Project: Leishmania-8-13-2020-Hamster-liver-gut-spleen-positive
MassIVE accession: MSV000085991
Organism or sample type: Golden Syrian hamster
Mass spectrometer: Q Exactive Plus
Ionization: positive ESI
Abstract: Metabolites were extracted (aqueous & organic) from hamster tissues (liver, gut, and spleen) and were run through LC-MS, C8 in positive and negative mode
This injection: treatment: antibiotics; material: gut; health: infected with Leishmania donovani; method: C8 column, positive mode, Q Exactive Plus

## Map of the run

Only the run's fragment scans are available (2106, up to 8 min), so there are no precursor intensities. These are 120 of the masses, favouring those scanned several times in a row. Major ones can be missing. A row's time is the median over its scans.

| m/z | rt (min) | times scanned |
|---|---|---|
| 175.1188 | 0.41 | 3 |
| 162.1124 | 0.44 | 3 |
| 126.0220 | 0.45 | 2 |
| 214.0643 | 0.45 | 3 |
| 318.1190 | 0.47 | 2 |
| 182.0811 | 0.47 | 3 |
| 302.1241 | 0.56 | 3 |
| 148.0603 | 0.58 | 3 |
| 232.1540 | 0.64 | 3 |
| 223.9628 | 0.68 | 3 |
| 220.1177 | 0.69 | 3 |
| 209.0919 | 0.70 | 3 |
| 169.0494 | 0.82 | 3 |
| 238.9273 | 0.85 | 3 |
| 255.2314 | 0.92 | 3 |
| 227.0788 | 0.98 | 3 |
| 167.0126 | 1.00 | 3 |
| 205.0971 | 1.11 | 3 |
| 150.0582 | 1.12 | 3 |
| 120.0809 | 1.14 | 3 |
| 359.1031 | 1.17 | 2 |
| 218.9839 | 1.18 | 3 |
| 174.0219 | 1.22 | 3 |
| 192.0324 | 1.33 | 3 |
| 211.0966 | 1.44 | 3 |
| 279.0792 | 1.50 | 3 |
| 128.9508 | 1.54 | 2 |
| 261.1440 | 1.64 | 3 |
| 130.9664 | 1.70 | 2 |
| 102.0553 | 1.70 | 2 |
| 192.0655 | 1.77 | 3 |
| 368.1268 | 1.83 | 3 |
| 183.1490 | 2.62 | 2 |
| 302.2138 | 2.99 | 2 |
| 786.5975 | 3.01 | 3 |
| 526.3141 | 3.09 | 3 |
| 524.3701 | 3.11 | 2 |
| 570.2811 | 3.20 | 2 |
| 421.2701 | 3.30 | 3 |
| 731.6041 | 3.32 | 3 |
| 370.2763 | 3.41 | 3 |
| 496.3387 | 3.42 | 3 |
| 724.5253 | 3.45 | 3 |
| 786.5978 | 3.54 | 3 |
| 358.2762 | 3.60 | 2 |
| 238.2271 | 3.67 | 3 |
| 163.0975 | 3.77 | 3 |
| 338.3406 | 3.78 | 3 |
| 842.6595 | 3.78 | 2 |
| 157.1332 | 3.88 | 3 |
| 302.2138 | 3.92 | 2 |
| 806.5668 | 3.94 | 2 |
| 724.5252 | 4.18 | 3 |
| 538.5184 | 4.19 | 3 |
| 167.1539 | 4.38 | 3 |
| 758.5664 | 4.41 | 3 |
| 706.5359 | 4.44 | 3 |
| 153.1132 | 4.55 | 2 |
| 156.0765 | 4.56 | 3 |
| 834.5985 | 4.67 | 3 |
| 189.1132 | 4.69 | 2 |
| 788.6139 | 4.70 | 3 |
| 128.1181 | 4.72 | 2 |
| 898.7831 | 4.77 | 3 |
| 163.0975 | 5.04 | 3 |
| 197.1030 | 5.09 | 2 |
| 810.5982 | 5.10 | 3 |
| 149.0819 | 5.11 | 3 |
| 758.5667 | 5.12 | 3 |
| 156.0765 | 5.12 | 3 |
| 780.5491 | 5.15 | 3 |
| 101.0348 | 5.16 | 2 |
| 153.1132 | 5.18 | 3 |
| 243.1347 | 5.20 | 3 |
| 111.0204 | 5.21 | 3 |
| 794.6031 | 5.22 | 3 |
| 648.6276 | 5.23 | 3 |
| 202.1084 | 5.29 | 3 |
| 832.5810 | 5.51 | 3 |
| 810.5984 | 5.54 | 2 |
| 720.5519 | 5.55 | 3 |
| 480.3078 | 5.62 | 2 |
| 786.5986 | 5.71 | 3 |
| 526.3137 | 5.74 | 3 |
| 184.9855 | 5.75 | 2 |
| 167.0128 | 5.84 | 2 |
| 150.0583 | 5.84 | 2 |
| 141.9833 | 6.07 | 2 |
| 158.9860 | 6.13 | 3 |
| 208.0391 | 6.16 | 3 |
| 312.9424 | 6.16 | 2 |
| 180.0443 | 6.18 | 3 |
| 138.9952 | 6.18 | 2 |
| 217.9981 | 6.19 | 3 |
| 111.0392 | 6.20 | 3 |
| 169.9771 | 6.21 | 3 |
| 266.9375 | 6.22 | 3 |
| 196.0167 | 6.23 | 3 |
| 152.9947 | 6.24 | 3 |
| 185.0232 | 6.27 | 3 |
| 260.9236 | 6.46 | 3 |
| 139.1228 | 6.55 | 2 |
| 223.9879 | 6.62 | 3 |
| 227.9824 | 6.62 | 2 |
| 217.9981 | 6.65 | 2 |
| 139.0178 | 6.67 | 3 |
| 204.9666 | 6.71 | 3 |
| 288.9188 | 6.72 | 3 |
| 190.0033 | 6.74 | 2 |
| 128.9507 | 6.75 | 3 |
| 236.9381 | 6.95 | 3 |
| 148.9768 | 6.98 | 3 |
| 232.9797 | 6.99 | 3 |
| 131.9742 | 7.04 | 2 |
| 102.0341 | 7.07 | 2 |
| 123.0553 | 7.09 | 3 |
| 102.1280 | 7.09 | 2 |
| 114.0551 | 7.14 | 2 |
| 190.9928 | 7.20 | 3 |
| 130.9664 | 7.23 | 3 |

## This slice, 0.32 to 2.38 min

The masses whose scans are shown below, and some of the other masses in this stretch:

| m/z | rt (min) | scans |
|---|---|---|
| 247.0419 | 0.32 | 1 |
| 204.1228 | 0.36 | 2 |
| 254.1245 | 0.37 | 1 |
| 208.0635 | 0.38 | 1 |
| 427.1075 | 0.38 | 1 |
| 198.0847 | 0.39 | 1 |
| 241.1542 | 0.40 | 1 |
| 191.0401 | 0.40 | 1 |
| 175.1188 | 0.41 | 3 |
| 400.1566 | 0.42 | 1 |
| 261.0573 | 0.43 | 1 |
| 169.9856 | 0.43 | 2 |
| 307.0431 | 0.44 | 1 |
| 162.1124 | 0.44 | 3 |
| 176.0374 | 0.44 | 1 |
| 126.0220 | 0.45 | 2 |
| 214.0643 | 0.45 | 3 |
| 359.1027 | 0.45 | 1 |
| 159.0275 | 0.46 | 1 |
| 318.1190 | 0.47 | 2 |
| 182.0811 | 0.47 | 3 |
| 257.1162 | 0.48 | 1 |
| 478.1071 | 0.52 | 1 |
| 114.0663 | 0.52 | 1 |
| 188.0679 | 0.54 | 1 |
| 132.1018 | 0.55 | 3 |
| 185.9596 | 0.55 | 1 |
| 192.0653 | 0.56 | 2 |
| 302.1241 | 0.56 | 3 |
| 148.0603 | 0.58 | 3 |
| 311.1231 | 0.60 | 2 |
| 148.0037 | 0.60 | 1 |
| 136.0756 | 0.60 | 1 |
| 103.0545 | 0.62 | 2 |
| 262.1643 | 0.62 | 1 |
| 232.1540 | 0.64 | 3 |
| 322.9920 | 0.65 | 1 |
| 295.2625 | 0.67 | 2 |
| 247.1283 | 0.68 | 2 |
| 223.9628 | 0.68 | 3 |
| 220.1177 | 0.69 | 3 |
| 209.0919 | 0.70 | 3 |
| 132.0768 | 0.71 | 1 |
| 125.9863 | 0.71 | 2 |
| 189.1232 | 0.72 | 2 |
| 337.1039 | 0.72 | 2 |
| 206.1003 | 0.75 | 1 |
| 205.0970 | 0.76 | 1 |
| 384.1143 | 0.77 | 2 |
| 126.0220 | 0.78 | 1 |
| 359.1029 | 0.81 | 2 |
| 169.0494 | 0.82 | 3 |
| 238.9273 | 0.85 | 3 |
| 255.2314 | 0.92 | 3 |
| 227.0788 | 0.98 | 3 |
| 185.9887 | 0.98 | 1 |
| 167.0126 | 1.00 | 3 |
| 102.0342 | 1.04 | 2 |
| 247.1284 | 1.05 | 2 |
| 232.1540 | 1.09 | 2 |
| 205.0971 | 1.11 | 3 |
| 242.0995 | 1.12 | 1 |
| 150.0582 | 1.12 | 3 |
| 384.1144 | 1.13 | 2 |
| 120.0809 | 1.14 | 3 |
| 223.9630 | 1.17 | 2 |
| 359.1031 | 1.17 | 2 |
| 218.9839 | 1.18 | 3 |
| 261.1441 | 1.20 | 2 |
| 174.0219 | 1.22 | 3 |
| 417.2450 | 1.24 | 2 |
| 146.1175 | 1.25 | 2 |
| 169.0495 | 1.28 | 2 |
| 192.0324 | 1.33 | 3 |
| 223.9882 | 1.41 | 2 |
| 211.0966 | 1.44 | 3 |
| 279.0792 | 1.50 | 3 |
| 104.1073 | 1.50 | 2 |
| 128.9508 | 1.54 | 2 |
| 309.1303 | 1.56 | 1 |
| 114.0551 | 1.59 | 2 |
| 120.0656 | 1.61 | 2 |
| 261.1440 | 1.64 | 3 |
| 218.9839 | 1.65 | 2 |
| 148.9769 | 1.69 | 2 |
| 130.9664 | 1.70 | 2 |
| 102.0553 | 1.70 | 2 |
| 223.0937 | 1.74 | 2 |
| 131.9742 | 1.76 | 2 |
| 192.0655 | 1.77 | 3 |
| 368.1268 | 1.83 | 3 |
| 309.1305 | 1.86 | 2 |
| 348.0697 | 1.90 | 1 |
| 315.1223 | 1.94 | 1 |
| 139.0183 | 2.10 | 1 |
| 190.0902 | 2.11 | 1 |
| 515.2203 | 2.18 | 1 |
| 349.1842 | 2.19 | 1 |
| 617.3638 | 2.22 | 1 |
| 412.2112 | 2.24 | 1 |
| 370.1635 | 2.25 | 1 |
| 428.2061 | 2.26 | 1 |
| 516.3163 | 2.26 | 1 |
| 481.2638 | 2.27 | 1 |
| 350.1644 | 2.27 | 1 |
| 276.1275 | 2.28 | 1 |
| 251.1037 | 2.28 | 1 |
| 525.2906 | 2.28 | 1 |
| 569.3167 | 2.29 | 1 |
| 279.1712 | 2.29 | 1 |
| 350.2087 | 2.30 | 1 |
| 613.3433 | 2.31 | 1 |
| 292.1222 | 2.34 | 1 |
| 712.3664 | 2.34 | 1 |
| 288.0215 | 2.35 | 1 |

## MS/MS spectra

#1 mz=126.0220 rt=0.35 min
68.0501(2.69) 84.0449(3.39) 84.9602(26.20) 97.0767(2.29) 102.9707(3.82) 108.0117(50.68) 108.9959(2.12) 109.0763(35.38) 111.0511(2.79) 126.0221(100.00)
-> C2H7NO3S, seen as [M+H]+; assigned to Taurine, NCCS(=O)(=O)O.

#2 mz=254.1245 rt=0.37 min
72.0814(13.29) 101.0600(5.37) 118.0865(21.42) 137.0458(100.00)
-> Best ion formula, uncertain: C10H16N5O3+.
Peaks: m/z 137.0458 C5H5N4O+; m/z 118.0865 C5H12NO2+; m/z 101.0600 C5H9O2+; m/z 72.0814 C4H10N+

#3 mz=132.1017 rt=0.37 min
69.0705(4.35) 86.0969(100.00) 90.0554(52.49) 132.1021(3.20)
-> [M+H]+ of C6H13NO2; a weak lead is Leucine, CC(C)CC(N)C(=O)O or something close to it. Likely class: Carboxylic acids and derivatives.
Peaks: m/z 132.1021 C6H14NO2+ (precursor); m/z 90.0554 C3H8NO2+; m/z 86.0969 C5H12N+; m/z 69.0705 C5H9+

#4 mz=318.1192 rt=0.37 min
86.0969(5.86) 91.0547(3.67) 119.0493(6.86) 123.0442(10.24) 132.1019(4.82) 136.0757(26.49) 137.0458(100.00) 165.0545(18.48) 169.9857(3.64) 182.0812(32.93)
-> By mass alone: 86.0969 C5H12N+.

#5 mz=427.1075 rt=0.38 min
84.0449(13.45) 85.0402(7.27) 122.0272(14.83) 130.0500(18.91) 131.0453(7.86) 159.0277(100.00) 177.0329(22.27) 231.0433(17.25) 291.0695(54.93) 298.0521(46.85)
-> By mass alone: 130.0500 C5H8NO3+, 85.0402 C3H5N2O+, 84.0449 C4H6NO+.

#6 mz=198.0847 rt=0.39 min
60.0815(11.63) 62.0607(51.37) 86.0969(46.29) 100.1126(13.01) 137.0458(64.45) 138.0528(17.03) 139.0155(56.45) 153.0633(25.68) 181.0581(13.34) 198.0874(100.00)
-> Neutral losses: NH3 to 181.0581, CH3NO to 153.0633. By mass alone: 62.0607 C2H8NO+, 60.0815 C3H10N+.

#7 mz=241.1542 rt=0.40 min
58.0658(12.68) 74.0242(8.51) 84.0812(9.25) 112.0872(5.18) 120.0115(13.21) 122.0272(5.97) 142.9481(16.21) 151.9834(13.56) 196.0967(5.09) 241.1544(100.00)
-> Best ion formula, uncertain: C12H21N2O3+. The call may need more than this one scan.

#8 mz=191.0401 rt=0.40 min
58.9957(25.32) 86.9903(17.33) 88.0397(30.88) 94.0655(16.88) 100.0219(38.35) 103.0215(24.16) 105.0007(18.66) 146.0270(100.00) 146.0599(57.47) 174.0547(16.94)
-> Unknown.

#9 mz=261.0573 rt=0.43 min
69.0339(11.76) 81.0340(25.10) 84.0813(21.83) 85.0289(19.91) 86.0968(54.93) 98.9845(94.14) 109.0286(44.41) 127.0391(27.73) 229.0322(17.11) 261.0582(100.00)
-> Neutral losses: CH4O to 229.0322. By mass alone: 85.0289 C4H5O2+, 81.0340 C5H5O+, 69.0339 C4H5O+.

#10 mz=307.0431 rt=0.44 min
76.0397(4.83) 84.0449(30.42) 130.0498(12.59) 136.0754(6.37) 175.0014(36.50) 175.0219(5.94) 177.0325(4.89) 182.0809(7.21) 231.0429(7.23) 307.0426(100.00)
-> Neutral losses: C5H8O4 to 175.0014. By mass alone: 130.0498 C5H8NO3+, 84.0449 C4H6NO+, 76.0397 C2H6NO2+.

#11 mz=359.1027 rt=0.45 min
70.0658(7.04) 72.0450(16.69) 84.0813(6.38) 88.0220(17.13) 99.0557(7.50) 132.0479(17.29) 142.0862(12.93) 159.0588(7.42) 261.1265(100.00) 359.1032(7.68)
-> [M+H]+ of C11H23N2O7PS, probably Phosphopantetheine, CC(C)(COP(=O)(O)O)C(O)C(=O)NCCC(=O)NCCS.
Peaks: m/z 359.1032 C11H24N2O7PS+ (precursor); m/z 261.1265 C11H21N2O3S+; m/z 159.0588 C6H11N2OS+; m/z 142.0862 C7H12NO2+; m/z 132.0479 C5H10NOS+; m/z 99.0557 C4H7N2O+; m/z 88.0220 C3H6NS+; m/z 84.0813 C5H10N+; m/z 72.0450 C3H6NO+; m/z 70.0658 C4H8N+
Chance of each structure for C11H23N2O7PS [M+H]+: 0.80 Phosphopantetheine, CC(C)(COP(=O)(O)O)C(O)C(=O)NCCC(=O)NCCS; 0.20 something else

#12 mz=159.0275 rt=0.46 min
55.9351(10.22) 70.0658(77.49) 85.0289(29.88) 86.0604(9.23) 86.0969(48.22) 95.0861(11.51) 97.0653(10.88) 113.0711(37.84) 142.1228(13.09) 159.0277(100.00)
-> By mass alone: 85.0289 C4H5O2+.

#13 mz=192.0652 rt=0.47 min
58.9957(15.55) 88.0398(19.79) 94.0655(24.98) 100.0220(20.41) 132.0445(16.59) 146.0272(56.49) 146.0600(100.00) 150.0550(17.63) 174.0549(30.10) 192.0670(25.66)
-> C10H10NO3+; most likely C10H9NO3 as [M+H]+. No structure assigned.
Peaks: m/z 192.0670 C10H10NO3+ (precursor); m/z 174.0549 C10H8NO2+; m/z 150.0550 C8H8NO2+; m/z 146.0600 C9H8NO+; m/z 132.0445 C8H6NO+; m/z 94.0655 C6H8N+; m/z 88.0398 C3H6NO2+

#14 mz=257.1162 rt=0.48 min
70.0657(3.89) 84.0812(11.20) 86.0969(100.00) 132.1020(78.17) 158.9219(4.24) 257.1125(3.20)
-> Tentative formulas, best first: C8H21N2O5S+ 0.89. If right, neutral C8H20N2O5S, [M+H]+. Under C8H21N2O5S+: peaks explained: 132.1020 C6H14NO2+, 86.0969 C5H12N+, 84.0812 C5H10N+.

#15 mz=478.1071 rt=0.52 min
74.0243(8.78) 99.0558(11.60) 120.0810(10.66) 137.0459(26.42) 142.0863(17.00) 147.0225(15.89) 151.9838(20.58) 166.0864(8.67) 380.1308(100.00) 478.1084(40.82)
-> Neutral losses: H3PO4 to 380.1308. By mass alone: 120.0810 C8H10N+, 99.0558 C4H7N2O+, 74.0243 C2H4NO2+.

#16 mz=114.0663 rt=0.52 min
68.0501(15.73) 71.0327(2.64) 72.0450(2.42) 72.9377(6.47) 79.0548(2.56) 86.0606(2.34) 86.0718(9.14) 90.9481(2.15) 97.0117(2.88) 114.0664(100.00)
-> Composition C4H8N3O+; not identified further.

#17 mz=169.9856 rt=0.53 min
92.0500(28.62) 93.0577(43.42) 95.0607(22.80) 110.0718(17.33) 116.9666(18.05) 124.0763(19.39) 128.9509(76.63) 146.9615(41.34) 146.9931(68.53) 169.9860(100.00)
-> Appears at about the same time as scan 1, and together they fit one molecule, C2H7NO3S, as [M+H]+ there and [M+2Na-H]+ here. Going by this scan only: Not annotated.

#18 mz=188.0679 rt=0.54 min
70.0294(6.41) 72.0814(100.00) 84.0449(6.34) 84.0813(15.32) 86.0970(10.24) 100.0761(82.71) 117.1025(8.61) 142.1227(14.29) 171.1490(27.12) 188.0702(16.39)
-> By mass alone: 100.0761 C5H10NO+, 84.0813 C5H10N+, 84.0449 C4H6NO+, 70.0294 C3H4NO+.

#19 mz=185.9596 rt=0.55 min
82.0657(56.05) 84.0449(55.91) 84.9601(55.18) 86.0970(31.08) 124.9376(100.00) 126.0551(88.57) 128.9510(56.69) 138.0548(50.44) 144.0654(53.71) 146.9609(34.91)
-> Not annotated.

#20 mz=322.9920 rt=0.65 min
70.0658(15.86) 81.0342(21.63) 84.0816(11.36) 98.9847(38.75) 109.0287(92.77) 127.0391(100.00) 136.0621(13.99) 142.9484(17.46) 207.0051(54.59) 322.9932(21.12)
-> By mass alone: 109.0287 C6H5O2+, 84.0816 C5H10N+, 81.0342 C5H5O+, 70.0658 C4H8N+.

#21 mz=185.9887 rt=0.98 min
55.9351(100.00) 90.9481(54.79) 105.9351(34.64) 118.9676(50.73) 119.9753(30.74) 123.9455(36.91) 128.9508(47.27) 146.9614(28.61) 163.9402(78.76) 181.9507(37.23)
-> Likely inorganic or metal-containing ion.

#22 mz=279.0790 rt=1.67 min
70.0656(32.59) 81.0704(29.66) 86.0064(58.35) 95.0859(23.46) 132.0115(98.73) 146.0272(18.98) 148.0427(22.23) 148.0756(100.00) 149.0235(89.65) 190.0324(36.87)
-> Tentatively O=C(O)C1CSC(Cc2c[nH]c3ccc(O)cc23)N1 (C13H14N2O3S, [M+H]+). Likely class: Carboxylic acids and derivatives.
Peaks: m/z 190.0324 C10H8NOS+; m/z 149.0235 C8H5O3+; m/z 148.0756 C9H10NO+; m/z 148.0427 C5H10NO2S+; m/z 146.0272 C5H8NO2S+; m/z 132.0115 C4H6NO2S+; m/z 95.0859 C7H11+; m/z 86.0064 C3H4NS+; m/z 81.0704 C6H9+; m/z 70.0656 C4H8N+
Chance of each structure for C13H14N2O3S [M+H]+: 0.69 O=C(O)C1CSC(Cc2c[nH]c3ccc(O)cc23)N1; 0.31 something else

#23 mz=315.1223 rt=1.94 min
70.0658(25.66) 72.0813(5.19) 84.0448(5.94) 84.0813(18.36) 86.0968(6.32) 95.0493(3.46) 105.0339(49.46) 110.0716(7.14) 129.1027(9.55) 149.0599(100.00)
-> By mass alone: 129.1027 C6H13N2O+, 110.0716 C5H8N3+, 86.0968 C5H12N+, 84.0813 C5H10N+, 84.0448 C4H6NO+, 72.0813 C4H10N+, 70.0658 C4H8N+. Tentative formulas, best first: C11H19N6O3S+ 0.16.

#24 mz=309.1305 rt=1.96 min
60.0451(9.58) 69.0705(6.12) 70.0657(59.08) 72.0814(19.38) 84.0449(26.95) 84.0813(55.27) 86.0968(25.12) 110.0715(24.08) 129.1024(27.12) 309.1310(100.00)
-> By mass alone: 110.0715 C5H8N3+, 86.0968 C5H12N+, 84.0813 C5H10N+, 84.0449 C4H6NO+, 72.0814 C4H10N+, 70.0657 C4H8N+, 69.0705 C5H9+, 60.0451 C2H6NO+. Tentative formulas, best first: C12H17N6O4+ 0.11.

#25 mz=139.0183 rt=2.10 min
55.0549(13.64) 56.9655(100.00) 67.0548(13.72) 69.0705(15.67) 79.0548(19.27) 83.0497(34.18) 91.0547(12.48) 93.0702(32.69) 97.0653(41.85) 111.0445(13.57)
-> Probably not a sample metabolite as such: calcium adduct ion, CaC4H7N2O+. This scan alone may not settle the call.

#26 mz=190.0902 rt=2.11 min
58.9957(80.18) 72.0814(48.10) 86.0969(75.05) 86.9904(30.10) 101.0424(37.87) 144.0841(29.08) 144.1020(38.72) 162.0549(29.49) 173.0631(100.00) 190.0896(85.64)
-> C8H16NO2S+; most likely C8H15NO2S as [M+H]+. No structure assigned. This scan alone may not settle the call.
Peaks: m/z 190.0896 C8H16NO2S+ (precursor); m/z 173.0631 C8H13O2S+; m/z 144.1020 C7H14NO2+; m/z 144.0841 C7H14NS+; m/z 101.0424 C5H9S+; m/z 86.9904 C3H3OS+; m/z 86.0969 C5H12N+; m/z 72.0814 C4H10N+; m/z 58.9957 C2H3S+
Chance of each structure for C8H15NO2S [M+H]+: 0.21 2-(2-methylpropyl)-1,3-thiazolidine-4-carboxylic acid, CC(C)CC1NC(C(=O)O)CS1; 0.06 2-butyl-1,3-thiazolidine-4-carboxylic acid, CCCCC1NC(C(=O)O)CS1; 0.73 something else

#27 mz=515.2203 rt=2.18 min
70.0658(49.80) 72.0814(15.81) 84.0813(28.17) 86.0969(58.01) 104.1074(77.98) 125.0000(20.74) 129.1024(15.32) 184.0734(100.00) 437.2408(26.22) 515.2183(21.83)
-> By mass alone: 104.1074 C5H14NO+, 86.0969 C5H12N+, 84.0813 C5H10N+, 72.0814 C4H10N+, 70.0658 C4H8N+.

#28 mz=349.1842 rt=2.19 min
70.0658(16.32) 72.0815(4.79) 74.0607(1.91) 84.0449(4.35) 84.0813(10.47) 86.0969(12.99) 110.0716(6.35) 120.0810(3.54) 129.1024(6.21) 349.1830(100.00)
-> By mass alone: 120.0810 C8H10N+, 110.0716 C5H8N3+, 86.0969 C5H12N+, 84.0813 C5H10N+, 84.0449 C4H6NO+, 74.0607 C3H8NO+, 72.0815 C4H10N+, 70.0658 C4H8N+.

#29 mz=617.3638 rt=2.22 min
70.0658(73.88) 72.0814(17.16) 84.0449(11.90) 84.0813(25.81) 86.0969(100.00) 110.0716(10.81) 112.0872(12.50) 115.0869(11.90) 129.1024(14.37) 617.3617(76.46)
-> C26H49N8O9+; most likely C26H48N8O9 as [M+H]+. No structure assigned.
Peaks: m/z 617.3617 C26H49N8O9+ (precursor); m/z 129.1024 C6H13N2O+; m/z 115.0869 C5H11N2O+; m/z 112.0872 C5H10N3+; m/z 110.0716 C5H8N3+; m/z 86.0969 C5H12N+; m/z 84.0813 C5H10N+; m/z 84.0449 C4H6NO+; m/z 72.0814 C4H10N+; m/z 70.0658 C4H8N+

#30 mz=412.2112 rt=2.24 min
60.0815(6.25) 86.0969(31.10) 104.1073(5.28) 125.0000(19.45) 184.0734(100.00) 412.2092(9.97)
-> Tentatively the lipid LPC 9:1;O (C17H34NO8P, [M+H]+).
Peaks: m/z 412.2092 C17H35NO8P+ (precursor); m/z 184.0734 C5H15NO4P+; m/z 125.0000 C2H6O4P+; m/z 104.1073 C5H14NO+; m/z 86.0969 C5H12N+; m/z 60.0815 C3H10N+

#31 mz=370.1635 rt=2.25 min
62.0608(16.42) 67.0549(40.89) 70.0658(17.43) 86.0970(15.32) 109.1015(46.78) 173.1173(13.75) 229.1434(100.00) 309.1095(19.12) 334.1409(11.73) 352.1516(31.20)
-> Tentatively the lipid LPE 9:1;O (C14H28NO8P, [M+H]+).
Peaks: m/z 352.1516 C14H27NO7P+; m/z 334.1409 C14H25NO6P+; m/z 309.1095 C12H22O7P+; m/z 229.1434 C12H21O4+; m/z 173.1173 C9H17O3+; m/z 109.1015 C8H13+; m/z 86.0970 C5H12N+; m/z 70.0658 C4H8N+; m/z 67.0549 C5H7+; m/z 62.0608 C2H8NO+

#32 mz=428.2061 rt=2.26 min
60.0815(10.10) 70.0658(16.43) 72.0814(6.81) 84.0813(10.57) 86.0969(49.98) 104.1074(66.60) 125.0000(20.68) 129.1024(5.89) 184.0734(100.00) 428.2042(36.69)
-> Likely the lipid LPC 9:1;O2 (C17H34NO9P, [M+H]+).
Peaks: m/z 428.2042 C17H35NO9P+ (precursor); m/z 184.0734 C5H15NO4P+; m/z 125.0000 C2H6O4P+; m/z 104.1074 C5H14NO+; m/z 86.0969 C5H12N+; m/z 84.0813 C5H10N+; m/z 72.0814 C4H10N+; m/z 70.0658 C4H8N+; m/z 60.0815 C3H10N+

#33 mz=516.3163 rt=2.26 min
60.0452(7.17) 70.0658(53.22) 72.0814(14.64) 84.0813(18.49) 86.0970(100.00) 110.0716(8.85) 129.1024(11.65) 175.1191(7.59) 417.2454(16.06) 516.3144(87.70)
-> C22H42N7O7+; most likely C22H41N7O7 as [M+H]+. No structure assigned.
Peaks: m/z 516.3144 C22H42N7O7+ (precursor); m/z 417.2454 C17H33N6O6+; m/z 175.1191 C6H15N4O2+; m/z 129.1024 C6H13N2O+; m/z 110.0716 C5H8N3+; m/z 86.0970 C5H12N+; m/z 84.0813 C5H10N+; m/z 72.0814 C4H10N+; m/z 70.0658 C4H8N+; m/z 60.0452 C2H6NO+

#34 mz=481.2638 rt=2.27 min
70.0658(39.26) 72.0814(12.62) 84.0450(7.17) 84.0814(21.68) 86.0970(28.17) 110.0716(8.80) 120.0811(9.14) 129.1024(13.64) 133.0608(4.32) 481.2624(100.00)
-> By mass alone: 120.0811 C8H10N+, 110.0716 C5H8N3+, 86.0970 C5H12N+, 84.0814 C5H10N+, 84.0450 C4H6NO+, 72.0814 C4H10N+, 70.0658 C4H8N+.

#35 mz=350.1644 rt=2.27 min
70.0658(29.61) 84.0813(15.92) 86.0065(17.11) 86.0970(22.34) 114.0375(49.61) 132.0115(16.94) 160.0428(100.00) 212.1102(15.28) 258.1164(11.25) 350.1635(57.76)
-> Best ion formula, uncertain: C15H28NO6S+. This scan alone may not settle the call.
Peaks: m/z 350.1635 C15H28NO6S+ (precursor); m/z 258.1164 C12H20NO3S+; m/z 212.1102 C11H18NOS+; m/z 160.0428 C6H10NO2S+; m/z 132.0115 C4H6NO2S+; m/z 114.0375 C5H8NS+; m/z 86.0970 C5H12N+; m/z 86.0065 C3H4NS+; m/z 84.0813 C5H10N+; m/z 70.0658 C4H8N+
Chance of each structure for C15H27NO6S [M+H]+: 0.12 O=C(CCCCCCCC1NC(C(=O)O)CS1)OCC(O)CO (in silico); 0.88 something else

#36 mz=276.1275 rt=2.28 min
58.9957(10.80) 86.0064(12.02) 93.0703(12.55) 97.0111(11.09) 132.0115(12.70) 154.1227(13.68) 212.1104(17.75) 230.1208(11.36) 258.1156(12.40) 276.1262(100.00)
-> Tentatively 2-(7-carboxyheptyl)-1,3-thiazolidine-4-carboxylic acid, O=C(O)CCCCCCCC1NC(C(=O)O)CS1 (C12H21NO4S, [M+H]+). Likely class: Carboxylic acids and derivatives.
Peaks: m/z 276.1262 C12H22NO4S+ (precursor); m/z 258.1156 C12H20NO3S+; m/z 230.1208 C11H20NO2S+; m/z 212.1104 C11H18NOS+; m/z 154.1227 C9H16NO+; m/z 132.0115 C4H6NO2S+; m/z 97.0111 C5H5S+; m/z 93.0703 C7H9+; m/z 86.0064 C3H4NS+; m/z 58.9957 C2H3S+
Chance of each structure for C12H21NO4S [M+H]+: 0.63 2-(7-carboxyheptyl)-1,3-thiazolidine-4-carboxylic acid, O=C(O)CCCCCCCC1NC(C(=O)O)CS1; 0.37 something else

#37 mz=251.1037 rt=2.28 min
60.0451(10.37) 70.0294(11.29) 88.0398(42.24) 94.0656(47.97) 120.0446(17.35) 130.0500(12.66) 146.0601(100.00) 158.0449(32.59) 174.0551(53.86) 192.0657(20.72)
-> [M+H]+ of C12H14N2O4, probably 2-acetamido-4-(2-aminophenyl)-4-oxobutanoic acid, CC(=O)NC(CC(=O)c1ccccc1N)C(=O)O. Likely class: Organooxygen compounds.
Peaks: m/z 192.0657 C10H10NO3+; m/z 174.0551 C10H8NO2+; m/z 158.0449 C6H8NO4+; m/z 146.0601 C9H8NO+; m/z 130.0500 C5H8NO3+; m/z 120.0446 C7H6NO+; m/z 94.0656 C6H8N+; m/z 88.0398 C3H6NO2+; m/z 70.0294 C3H4NO+; m/z 60.0451 C2H6NO+
Chance of each structure for C12H14N2O4 [M+H]+: 0.88 2-acetamido-4-(2-aminophenyl)-4-oxobutanoic acid, CC(=O)NC(CC(=O)c1ccccc1N)C(=O)O; 0.12 something else

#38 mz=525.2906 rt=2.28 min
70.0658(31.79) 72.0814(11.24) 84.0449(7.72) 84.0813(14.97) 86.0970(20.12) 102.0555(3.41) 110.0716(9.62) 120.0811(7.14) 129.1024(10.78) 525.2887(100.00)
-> By mass alone: 120.0811 C8H10N+, 110.0716 C5H8N3+, 102.0555 C4H8NO2+, 86.0970 C5H12N+, 84.0813 C5H10N+, 84.0449 C4H6NO+, 72.0814 C4H10N+, 70.0658 C4H8N+.

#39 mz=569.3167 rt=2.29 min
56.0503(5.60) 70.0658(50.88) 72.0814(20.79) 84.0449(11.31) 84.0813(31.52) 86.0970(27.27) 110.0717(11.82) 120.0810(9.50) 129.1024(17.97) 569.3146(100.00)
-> By mass alone: 120.0810 C8H10N+, 110.0717 C5H8N3+, 86.0970 C5H12N+, 84.0813 C5H10N+, 84.0449 C4H6NO+, 72.0814 C4H10N+, 70.0658 C4H8N+, 56.0503 C3H6N+. Tentative formulas, best first: C27H45N4O9+ 0.09.

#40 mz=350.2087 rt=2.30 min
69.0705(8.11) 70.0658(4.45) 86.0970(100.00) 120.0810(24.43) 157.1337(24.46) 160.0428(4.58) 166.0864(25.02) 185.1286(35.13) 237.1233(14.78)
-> Likely Ile-Ala-Phe, CCC(C)C(N)C(=O)NC(C)C(=O)NC(Cc1ccccc1)C(=O)O or a close isomer (C18H27N3O4, [M+H]+).
Peaks: m/z 237.1233 C12H17N2O3+; m/z 185.1286 C9H17N2O2+; m/z 166.0864 C9H12NO2+; m/z 157.1337 C8H17N2O+; m/z 120.0810 C8H10N+; m/z 86.0970 C5H12N+; m/z 70.0658 C4H8N+; m/z 69.0705 C5H9+

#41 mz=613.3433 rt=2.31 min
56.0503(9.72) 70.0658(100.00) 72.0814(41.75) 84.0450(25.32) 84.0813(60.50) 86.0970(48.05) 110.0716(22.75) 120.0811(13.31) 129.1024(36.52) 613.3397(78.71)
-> By mass alone: 120.0811 C8H10N+, 110.0716 C5H8N3+, 86.0970 C5H12N+, 84.0813 C5H10N+, 84.0450 C4H6NO+, 72.0814 C4H10N+, 70.0658 C4H8N+, 56.0503 C3H6N+.

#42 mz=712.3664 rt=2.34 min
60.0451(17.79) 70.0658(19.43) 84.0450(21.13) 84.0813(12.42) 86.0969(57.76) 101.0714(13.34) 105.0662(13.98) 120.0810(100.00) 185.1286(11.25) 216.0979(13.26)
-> By mass alone: 120.0810 C8H10N+, 105.0662 C3H9N2O2+, 101.0714 C4H9N2O+, 86.0969 C5H12N+, 84.0813 C5H10N+, 84.0450 C4H6NO+, 70.0658 C4H8N+, 60.0451 C2H6NO+.

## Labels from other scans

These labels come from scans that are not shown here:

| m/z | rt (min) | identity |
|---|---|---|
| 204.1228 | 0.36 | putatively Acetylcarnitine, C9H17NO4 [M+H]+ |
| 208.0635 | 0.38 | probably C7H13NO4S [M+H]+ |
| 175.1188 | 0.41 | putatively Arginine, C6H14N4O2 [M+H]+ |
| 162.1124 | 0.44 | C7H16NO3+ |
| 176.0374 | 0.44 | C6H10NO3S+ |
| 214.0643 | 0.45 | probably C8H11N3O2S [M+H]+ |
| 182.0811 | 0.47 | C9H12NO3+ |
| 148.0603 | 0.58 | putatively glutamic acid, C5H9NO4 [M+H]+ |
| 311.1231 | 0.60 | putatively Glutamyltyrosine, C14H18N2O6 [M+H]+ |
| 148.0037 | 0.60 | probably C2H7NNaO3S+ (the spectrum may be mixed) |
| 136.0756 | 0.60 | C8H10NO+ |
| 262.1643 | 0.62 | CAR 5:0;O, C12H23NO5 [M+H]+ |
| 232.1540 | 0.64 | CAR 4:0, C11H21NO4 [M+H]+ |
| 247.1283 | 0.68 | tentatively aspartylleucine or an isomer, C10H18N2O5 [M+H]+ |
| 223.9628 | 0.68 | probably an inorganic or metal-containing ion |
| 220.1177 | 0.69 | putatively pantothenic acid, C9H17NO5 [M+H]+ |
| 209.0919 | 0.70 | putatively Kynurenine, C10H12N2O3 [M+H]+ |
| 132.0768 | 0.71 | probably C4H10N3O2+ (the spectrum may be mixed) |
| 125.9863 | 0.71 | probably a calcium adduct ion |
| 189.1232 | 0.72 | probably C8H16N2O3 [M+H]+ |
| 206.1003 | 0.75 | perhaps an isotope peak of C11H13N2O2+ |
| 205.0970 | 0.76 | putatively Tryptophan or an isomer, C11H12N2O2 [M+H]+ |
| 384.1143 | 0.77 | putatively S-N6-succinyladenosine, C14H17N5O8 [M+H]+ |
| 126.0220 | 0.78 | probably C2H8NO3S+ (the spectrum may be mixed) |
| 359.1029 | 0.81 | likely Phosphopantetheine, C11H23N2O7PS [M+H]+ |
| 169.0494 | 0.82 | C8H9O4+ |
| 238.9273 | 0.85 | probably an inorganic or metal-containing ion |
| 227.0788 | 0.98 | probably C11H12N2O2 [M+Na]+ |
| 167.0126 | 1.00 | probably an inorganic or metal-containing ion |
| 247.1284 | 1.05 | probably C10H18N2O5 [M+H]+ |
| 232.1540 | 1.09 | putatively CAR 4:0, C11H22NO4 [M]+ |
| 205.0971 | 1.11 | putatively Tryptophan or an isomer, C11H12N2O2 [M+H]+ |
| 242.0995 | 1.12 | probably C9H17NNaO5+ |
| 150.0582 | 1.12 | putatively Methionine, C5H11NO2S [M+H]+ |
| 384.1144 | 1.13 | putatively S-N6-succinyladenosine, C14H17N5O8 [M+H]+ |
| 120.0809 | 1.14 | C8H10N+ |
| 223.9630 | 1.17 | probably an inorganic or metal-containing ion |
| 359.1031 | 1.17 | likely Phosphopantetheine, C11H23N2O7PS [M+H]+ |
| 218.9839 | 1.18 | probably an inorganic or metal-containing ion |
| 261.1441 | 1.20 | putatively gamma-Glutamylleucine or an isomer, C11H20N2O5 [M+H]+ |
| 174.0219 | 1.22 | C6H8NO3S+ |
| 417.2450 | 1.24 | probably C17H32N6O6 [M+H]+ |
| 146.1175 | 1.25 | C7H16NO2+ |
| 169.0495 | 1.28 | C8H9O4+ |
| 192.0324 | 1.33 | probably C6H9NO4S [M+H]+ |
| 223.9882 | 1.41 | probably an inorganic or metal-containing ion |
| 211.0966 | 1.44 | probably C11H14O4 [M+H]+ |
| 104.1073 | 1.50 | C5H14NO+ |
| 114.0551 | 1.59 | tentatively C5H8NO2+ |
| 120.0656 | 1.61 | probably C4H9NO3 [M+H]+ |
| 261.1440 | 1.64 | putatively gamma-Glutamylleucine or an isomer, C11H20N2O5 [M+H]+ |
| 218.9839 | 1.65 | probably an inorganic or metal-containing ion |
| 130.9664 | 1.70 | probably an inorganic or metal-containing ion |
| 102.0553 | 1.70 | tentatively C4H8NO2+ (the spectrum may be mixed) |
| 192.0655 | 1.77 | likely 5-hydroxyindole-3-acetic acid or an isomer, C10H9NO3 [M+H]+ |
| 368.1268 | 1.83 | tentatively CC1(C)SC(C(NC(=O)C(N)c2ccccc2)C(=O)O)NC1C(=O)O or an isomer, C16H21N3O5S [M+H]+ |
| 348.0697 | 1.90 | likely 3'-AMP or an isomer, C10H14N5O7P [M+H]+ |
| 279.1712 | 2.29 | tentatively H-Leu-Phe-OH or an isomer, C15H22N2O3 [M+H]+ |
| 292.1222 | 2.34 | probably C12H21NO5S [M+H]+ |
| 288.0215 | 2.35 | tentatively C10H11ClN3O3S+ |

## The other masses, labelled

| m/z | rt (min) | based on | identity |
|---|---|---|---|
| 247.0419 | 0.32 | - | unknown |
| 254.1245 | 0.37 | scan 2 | tentatively C10H16N5O3+ |
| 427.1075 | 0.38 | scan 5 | unknown |
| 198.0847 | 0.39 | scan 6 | unknown |
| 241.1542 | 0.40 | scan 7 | tentatively C12H21N2O3+ |
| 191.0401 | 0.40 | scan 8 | unknown |
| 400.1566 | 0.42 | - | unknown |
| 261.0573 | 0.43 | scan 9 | unknown |
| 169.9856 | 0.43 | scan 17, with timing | probably [M+2Na-H]+ of the molecule that gives 126.0220 (likely Taurine) |
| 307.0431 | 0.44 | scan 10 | unknown |
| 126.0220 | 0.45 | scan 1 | likely Taurine, C2H7NO3S [M+H]+ |
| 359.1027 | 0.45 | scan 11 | likely Phosphopantetheine, C11H23N2O7PS [M+H]+ |
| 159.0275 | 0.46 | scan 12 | unknown |
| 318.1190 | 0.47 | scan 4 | unknown |
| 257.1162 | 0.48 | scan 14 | unknown |
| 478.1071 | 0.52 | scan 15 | unknown |
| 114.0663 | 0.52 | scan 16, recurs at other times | probably C4H8N3O+ (perhaps background, or a peak's tail) |
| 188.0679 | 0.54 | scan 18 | unknown |
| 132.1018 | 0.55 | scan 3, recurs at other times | tentatively Leucine or an isomer, C6H13NO2 [M+H]+ (perhaps background, or a peak's tail) |
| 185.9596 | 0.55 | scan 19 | unknown |
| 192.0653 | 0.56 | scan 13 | probably C10H9NO3 [M+H]+ |
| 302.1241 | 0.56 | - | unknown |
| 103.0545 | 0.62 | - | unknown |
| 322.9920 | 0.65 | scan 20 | unknown |
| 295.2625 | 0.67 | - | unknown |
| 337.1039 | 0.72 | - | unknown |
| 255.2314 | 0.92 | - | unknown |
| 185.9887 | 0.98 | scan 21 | probably an inorganic or metal-containing ion |
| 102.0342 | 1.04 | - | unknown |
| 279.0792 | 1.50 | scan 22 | tentatively O=C(O)C1CSC(Cc2c[nH]c3ccc(O)cc23)N1, C13H14N2O3S [M+H]+ |
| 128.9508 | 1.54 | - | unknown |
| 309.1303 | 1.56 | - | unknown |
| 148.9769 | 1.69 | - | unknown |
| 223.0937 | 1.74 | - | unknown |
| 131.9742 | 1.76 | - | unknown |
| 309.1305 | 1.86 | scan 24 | unknown |
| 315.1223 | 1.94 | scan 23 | unknown |
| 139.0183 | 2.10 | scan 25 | probably a calcium adduct ion |
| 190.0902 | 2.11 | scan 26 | probably C8H15NO2S [M+H]+ |
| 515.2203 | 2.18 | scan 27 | unknown |
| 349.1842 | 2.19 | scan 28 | unknown |
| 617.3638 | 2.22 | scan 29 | probably C26H48N8O9 [M+H]+ |
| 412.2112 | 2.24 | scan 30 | tentatively LPC 9:1;O, C17H34NO8P [M+H]+ |
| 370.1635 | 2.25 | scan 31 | tentatively LPE 9:1;O, C14H28NO8P [M+H]+ |
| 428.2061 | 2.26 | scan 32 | likely LPC 9:1;O2, C17H34NO9P [M+H]+ |
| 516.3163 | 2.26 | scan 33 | probably C22H41N7O7 [M+H]+ |
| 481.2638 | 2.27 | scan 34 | unknown |
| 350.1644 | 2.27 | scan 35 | tentatively C15H28NO6S+ |
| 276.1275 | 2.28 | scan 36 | tentatively 2-(7-carboxyheptyl)-1,3-thiazolidine-4-carboxylic acid, C12H21NO4S [M+H]+ |
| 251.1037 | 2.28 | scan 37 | likely 2-acetamido-4-(2-aminophenyl)-4-oxobutanoic acid, C12H14N2O4 [M+H]+ |
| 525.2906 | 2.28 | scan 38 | unknown |
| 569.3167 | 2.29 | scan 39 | unknown |
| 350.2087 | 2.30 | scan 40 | likely Ile-Ala-Phe or an isomer, C18H27N3O4 [M+H]+ |
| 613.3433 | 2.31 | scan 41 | unknown |
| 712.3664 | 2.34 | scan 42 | unknown |

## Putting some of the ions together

- At 0.45 min, 2 masses probably come from one molecule, likely Taurine (C2H7NO3S): 126.0220 [M+H]+ and 169.9856 [M+2Na-H]+.